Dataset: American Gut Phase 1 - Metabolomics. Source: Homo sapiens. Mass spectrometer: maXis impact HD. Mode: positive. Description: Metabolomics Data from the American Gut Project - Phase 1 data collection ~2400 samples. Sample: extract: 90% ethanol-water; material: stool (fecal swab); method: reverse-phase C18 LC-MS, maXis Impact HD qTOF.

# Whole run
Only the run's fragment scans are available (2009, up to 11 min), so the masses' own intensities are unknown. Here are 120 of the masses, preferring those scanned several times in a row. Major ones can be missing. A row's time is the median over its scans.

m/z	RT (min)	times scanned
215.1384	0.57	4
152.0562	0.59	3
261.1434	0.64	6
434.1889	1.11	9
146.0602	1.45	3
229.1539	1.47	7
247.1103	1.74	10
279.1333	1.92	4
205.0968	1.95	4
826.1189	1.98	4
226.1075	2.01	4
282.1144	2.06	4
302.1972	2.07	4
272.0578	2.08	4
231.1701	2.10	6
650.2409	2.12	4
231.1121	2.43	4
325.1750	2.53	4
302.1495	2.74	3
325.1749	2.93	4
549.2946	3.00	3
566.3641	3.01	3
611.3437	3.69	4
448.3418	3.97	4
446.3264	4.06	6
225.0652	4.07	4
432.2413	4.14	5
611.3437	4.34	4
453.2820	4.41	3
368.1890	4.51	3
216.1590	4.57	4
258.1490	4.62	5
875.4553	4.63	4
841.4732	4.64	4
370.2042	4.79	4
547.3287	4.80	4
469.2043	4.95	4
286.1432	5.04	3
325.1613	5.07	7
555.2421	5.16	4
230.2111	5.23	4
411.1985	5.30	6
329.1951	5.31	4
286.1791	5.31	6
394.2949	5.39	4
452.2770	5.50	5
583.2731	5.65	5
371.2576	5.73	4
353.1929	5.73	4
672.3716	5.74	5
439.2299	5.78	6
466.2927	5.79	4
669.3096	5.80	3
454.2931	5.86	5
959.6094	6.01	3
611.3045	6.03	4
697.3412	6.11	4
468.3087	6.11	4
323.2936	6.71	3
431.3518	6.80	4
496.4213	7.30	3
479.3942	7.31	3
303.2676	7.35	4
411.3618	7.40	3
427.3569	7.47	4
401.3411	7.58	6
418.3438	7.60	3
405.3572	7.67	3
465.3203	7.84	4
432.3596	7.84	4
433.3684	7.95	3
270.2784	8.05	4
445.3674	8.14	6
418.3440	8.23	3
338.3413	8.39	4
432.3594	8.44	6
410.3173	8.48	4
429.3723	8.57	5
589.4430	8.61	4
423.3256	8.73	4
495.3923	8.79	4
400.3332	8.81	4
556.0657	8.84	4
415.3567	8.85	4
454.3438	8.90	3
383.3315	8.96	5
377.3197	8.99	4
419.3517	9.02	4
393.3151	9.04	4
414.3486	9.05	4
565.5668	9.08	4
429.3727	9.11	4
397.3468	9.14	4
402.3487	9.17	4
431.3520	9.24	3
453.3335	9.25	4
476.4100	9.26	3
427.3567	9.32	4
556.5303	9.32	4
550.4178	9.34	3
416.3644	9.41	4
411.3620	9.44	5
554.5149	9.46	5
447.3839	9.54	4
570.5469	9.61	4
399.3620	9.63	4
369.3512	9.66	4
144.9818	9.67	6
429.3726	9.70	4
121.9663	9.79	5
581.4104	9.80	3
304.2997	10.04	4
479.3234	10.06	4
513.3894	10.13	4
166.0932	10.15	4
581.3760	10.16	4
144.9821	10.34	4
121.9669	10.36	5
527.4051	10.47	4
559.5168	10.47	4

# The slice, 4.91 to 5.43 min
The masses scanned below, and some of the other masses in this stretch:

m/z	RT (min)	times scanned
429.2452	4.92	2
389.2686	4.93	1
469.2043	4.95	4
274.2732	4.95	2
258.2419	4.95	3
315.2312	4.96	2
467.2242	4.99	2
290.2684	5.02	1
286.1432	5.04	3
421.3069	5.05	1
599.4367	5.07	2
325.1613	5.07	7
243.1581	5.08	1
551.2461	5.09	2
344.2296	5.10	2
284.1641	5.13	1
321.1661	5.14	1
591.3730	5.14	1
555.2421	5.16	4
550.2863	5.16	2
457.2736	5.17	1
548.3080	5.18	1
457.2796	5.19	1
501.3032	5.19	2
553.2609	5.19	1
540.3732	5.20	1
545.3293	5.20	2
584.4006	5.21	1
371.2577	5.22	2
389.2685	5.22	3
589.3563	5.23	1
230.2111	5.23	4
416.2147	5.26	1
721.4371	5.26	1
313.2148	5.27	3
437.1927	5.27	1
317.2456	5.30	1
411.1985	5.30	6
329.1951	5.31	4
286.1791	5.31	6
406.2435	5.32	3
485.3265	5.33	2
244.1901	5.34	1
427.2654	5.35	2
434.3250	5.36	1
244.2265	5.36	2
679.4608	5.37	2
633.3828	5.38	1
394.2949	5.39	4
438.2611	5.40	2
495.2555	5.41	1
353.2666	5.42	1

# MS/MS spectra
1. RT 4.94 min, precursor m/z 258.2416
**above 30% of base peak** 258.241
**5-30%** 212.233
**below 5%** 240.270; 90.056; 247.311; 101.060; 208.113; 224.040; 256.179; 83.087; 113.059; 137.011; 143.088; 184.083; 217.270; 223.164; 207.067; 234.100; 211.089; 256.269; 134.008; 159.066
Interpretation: Fragments with one fitting formula: 101.060 C5H9O2+.

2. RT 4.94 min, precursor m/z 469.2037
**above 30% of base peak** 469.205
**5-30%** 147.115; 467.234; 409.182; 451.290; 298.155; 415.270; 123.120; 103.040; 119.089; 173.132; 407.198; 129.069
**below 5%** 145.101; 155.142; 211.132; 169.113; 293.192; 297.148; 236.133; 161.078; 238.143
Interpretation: Tentative composition C21H34NaO10+. A better scan would help confirm this.

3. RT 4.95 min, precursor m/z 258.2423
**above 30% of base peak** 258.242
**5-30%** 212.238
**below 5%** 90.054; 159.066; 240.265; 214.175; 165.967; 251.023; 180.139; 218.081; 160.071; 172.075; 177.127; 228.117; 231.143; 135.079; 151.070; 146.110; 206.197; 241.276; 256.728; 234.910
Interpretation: Ion formula C15H32NO2+; adduct and structure open.

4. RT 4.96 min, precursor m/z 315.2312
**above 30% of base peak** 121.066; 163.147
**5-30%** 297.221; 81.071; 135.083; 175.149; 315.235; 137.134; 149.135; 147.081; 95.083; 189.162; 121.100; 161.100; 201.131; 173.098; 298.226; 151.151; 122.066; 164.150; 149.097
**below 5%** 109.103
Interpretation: Ion formula C21H31O2+; adduct and structure open. A better scan would help confirm this. (p = 0.94).
Chance of each structure for C21H30O2 [M+H]+:
- CCC1(O)CCC2C3CCC4=CC(=O)C=CC4(C)C3CCC21C (0.10)
- CCC1CC2C3CCc4cc(OC)ccc4C3CCC2(C)C1O (0.03)
- CC12C=CC(=O)C=C1CCC1C2CCC2(C)C(CCO)CCC12 (in silico) (0.03)
- other (0.84)
Peaks:
- 121.066 C8H9O+ loss of C13H22O
- 147.081 C10H11O+ loss of C11H20O
- 149.097 C10H13O+ loss of C11H18O
- 297.221 C21H29O+ loss of H2O
- 315.235 C21H31O2+ precursor

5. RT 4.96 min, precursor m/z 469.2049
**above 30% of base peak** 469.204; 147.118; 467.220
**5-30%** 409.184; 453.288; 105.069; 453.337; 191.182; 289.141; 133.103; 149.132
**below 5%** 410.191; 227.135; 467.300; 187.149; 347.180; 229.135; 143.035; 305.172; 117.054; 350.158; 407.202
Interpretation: Tentative composition C21H34NaO10+. A better scan would help confirm this.

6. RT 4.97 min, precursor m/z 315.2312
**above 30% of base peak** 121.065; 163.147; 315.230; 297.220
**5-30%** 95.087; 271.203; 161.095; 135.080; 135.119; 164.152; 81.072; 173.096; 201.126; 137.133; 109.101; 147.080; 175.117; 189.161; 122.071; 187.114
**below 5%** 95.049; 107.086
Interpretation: C21H31O2+; most likely C21H30O2 as [M+H]+. No structure assigned. (p = 0.97). Class: Steroids and steroid derivatives.
Chance of each structure for C21H30O2 [M+H]+:
- CC(O)C1CCC2C3CCC4=CC(=O)C=CC4(C)C3CCC12C (in silico) (0.11)
- CCC1(O)CCC2C3CCC4=CC(=O)C=CC4(C)C3CCC21C (0.06)
- other (0.83)
Peaks:
- 95.049 C6H7O+
- 107.086 C8H11+
- 109.101 C8H13+
- 121.065 C8H9O+ loss of C13H22O
- 135.080 C9H11O+ loss of C12H20O
- 137.133 C10H17+ loss of C11H14O2
- 147.080 C10H11O+ loss of C11H20O
- 163.147 C12H19+ loss of C9H12O2
- 173.096 C12H13O+ loss of C9H18O
- 297.220 C21H29O+ loss of H2O
- 315.230 C21H31O2+ precursor

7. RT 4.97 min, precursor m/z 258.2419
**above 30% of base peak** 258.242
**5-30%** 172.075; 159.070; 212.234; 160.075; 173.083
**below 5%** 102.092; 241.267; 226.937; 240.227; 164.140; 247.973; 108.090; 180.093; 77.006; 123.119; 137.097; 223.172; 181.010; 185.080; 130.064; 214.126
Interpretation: Ion formula C15H32NO2+; adduct and structure open. A better scan would help confirm this.

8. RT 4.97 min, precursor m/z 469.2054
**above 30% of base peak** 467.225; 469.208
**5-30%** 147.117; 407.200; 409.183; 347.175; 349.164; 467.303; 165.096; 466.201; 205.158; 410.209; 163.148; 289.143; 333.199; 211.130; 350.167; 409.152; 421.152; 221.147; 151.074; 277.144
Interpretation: Fragments with one fitting formula: 163.148 C12H19+, 147.117 C11H15+.

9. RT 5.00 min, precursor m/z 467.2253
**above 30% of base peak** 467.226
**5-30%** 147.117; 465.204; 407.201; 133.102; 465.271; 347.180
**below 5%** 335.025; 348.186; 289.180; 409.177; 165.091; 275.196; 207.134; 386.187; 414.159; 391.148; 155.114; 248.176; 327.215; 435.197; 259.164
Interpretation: Tentative composition C22H36NaO9+. A better scan would help confirm this.

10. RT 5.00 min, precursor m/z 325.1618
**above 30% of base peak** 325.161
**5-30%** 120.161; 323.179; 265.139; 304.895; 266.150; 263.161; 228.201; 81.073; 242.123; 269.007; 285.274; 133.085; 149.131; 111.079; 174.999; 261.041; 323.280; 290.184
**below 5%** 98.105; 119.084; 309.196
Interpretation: Tentative composition C15H26NaO6+. A better scan would help confirm this.

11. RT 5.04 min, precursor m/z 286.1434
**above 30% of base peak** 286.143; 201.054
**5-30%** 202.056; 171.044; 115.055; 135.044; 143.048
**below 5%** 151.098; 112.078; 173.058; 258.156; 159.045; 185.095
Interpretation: Ion formula C17H20NO3+; adduct and structure open. A better scan would help confirm this. (p = 0.96).
Peaks:
- 115.055 C9H7+ loss of C8H13NO3
- 135.044 C8H7O2+ loss of C9H13NO
- 171.044 C11H7O2+ loss of C6H13NO
- 201.054 C12H9O3+ loss of C5H11N
- 286.143 C17H20NO3+ precursor

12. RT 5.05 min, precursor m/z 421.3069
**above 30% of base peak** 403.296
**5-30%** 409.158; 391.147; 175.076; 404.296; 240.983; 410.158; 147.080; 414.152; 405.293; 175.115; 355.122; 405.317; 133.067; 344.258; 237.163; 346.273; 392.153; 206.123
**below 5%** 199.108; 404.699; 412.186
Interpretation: Tentative composition C24H41N2O4+. A better scan would help confirm this. (p = 0.77).
Peaks:
- 147.080 C10H11O+
- 175.076 C11H11O2+
- 199.108 C9H15N2O3+
- 344.258 C22H34NO2+ loss of C2H7NO2
- 403.296 C24H39N2O3+ loss of H2O

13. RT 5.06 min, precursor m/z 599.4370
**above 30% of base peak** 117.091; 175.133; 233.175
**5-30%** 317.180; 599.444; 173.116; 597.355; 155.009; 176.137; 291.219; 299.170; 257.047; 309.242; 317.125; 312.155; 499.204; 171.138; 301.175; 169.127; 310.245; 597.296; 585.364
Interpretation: Tentatively PPG (10), CC(O)COC(C)COC(C)COC(C)COC(C)COC(C)COC(C)COC(C)COC(C)COC(C)CO (C30H62O11, [M+H]+). (p = 0.60). Class: Organooxygen compounds.
Chance of each structure for C30H62O11 [M+H]+:
- PPG (10), CC(O)COC(C)COC(C)COC(C)COC(C)COC(C)COC(C)COC(C)COC(C)COC(C)CO (0.60)
- CC(O)COC(C)COC(C)COC(C)COC(C)COCC(C)OCC(C)OCC(C)OCC(C)OCC(C)O (0.04)
- other (0.36)
Peaks:
- 117.091 C6H13O2+
- 171.138 C10H19O2+
- 175.133 C9H19O3+
- 233.175 C12H25O4+
- 299.170 C12H27O8+
- 309.242 C19H33O3+
- 599.444 C30H63O11+ precursor

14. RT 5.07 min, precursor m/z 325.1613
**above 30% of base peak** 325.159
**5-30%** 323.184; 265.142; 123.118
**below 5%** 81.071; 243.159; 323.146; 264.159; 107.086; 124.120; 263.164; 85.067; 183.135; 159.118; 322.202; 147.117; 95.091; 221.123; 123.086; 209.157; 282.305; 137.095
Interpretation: Fragments with one fitting formula: 147.117 C11H15+, 107.086 C8H11+.

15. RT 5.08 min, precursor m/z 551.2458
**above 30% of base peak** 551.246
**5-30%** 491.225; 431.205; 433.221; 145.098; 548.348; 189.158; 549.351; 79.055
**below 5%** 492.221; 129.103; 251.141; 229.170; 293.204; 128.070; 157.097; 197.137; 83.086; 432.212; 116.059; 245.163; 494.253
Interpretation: Neutral losses: C2H4O2 to 491.225. Fragments with one fitting formula: 83.086 C6H11+, 79.055 C6H7+.

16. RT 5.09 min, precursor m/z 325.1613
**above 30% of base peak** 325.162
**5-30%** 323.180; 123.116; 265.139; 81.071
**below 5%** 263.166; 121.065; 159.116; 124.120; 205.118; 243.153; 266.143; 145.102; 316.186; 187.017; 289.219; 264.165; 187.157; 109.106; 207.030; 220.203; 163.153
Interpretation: Tentative composition C15H26NaO6+. A better scan would help confirm this.

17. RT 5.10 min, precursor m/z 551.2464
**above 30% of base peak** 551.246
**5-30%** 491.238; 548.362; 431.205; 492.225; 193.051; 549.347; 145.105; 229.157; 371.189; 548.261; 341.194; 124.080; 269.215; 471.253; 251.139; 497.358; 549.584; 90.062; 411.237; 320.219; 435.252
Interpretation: Tentative composition C26H40NaO11+. A better scan would help confirm this.

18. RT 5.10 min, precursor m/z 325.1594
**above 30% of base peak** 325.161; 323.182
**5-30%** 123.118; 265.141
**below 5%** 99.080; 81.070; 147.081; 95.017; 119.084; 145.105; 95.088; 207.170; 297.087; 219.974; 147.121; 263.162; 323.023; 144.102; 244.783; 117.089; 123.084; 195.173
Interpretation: Fragments with one fitting formula: 144.102 C7H14NO2+, 81.070 C6H9+.

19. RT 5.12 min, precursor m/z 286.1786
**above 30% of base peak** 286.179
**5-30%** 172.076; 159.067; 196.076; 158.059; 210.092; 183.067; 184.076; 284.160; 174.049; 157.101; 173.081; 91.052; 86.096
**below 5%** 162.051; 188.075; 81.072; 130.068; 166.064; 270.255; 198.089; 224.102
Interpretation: Fragments with one fitting formula: 157.101 C12H13+, 86.096 C5H12N+.

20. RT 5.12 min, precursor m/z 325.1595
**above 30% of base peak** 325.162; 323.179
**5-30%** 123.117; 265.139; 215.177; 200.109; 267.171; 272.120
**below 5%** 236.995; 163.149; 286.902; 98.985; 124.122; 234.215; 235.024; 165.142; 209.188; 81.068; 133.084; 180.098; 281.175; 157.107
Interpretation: Neutral losses: C2H4O2 to 265.139. Fragments with one fitting formula: 123.117 C9H15+.

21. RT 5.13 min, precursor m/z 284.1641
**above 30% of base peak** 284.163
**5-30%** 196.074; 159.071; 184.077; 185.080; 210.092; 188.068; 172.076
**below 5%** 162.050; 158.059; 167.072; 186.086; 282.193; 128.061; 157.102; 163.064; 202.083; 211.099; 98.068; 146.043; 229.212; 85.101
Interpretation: Ion formula C18H22NO2+; adduct and structure open.

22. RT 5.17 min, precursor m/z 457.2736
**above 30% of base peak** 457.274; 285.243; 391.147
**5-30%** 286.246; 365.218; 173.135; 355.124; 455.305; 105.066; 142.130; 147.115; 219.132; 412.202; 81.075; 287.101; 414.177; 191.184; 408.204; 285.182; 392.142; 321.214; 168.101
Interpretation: Fragments with one fitting formula: 105.066 C3H9N2O2+.

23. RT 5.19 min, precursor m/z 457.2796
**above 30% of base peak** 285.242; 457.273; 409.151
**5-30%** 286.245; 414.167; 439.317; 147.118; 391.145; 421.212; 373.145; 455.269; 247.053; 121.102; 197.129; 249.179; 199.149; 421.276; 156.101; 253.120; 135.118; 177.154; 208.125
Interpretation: Fragments with one fitting formula: 121.102 C9H13+.

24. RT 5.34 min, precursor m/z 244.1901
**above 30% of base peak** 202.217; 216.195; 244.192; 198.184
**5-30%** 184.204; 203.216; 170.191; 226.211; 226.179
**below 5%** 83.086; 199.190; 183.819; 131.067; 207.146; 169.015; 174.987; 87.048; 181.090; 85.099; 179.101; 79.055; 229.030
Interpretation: Neutral losses: CO to 216.195, C2H2O3 to 170.191. Fragments with one fitting formula: 170.191 C11H24N+.

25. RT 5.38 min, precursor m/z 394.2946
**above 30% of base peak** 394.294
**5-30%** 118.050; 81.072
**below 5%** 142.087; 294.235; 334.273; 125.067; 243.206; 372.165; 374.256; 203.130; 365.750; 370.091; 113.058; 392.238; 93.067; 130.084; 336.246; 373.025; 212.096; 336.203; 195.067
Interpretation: Ion formula C23H40NO4+; adduct and structure open. (p = 0.90).
Peaks:
- 118.050 C4H8NO3+
- 142.087 C7H12NO2+
- 203.130 C13H17NO+•
- 294.235 C22H30+•
- 334.273 C21H36NO2+ loss of C2H4O2
- 394.294 C23H40NO4+ precursor

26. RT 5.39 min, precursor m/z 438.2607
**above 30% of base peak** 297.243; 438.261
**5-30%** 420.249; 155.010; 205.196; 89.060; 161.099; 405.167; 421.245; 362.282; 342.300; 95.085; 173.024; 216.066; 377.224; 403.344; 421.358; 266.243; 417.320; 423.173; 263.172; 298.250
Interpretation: lysophosphatidylethanolamine; LPE 15:1; C20H40NO7P; [M+H]+.
Peaks:
- 89.060 C4H9O2+
- 95.085 C7H11+
- 155.010 C3H8O5P+
- 205.196 C15H25+
- 297.243 C18H33O3+ loss of C2H8NO4P
- 342.300 C20H40NO3+ loss of HO4P
- 420.249 C20H39NO6P+ loss of H2O
- 438.261 C20H41NO7P+ precursor

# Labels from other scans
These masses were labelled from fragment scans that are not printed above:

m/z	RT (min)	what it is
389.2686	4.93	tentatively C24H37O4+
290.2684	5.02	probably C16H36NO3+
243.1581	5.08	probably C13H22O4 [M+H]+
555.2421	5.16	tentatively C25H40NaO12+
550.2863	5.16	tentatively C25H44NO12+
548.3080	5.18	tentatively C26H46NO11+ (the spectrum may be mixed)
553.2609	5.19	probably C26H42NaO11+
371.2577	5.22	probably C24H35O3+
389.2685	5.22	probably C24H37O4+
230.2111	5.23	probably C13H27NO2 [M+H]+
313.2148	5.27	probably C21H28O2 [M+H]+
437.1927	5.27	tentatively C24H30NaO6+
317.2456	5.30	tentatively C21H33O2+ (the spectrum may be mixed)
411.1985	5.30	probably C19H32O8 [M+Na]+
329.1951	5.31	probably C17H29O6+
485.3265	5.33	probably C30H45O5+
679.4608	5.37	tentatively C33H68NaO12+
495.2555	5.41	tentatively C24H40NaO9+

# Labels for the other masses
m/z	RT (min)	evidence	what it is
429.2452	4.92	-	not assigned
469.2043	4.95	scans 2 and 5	tentatively C21H34NaO10+
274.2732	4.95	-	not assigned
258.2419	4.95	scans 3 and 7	probably C15H32NO2+
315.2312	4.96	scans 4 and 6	probably C21H30O2 [M+H]+
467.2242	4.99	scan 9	tentatively C22H36NaO9+
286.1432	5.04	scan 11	probably C17H20NO3+
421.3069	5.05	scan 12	tentatively C24H41N2O4+
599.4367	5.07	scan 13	tentatively PPG (10), C30H62O11 [M+H]+, usually a lab contaminant
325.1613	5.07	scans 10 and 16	tentatively C15H26NaO6+
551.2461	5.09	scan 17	tentatively C26H40NaO11+
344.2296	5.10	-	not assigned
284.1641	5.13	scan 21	probably C18H22NO2+
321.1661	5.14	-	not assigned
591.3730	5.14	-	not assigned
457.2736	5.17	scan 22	not assigned
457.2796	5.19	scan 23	not assigned
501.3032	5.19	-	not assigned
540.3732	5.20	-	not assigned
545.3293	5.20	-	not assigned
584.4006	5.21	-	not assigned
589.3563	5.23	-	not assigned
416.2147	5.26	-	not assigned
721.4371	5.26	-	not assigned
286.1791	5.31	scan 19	not assigned
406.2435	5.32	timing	probably [M+NH4]+ of the molecule that gives 411.1985 (C19H32O8)
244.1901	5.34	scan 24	not assigned
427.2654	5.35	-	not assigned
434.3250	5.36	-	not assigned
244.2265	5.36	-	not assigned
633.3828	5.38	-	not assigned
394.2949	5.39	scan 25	C23H40NO4+
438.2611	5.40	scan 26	LPE 15:1, C20H40NO7P [M+H]+
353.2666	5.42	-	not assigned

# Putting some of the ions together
- At 5.30 min, 2 masses probably come from one molecule, C19H32O8: 411.1985 [M+Na]+ and 406.2435 [M+NH4]+.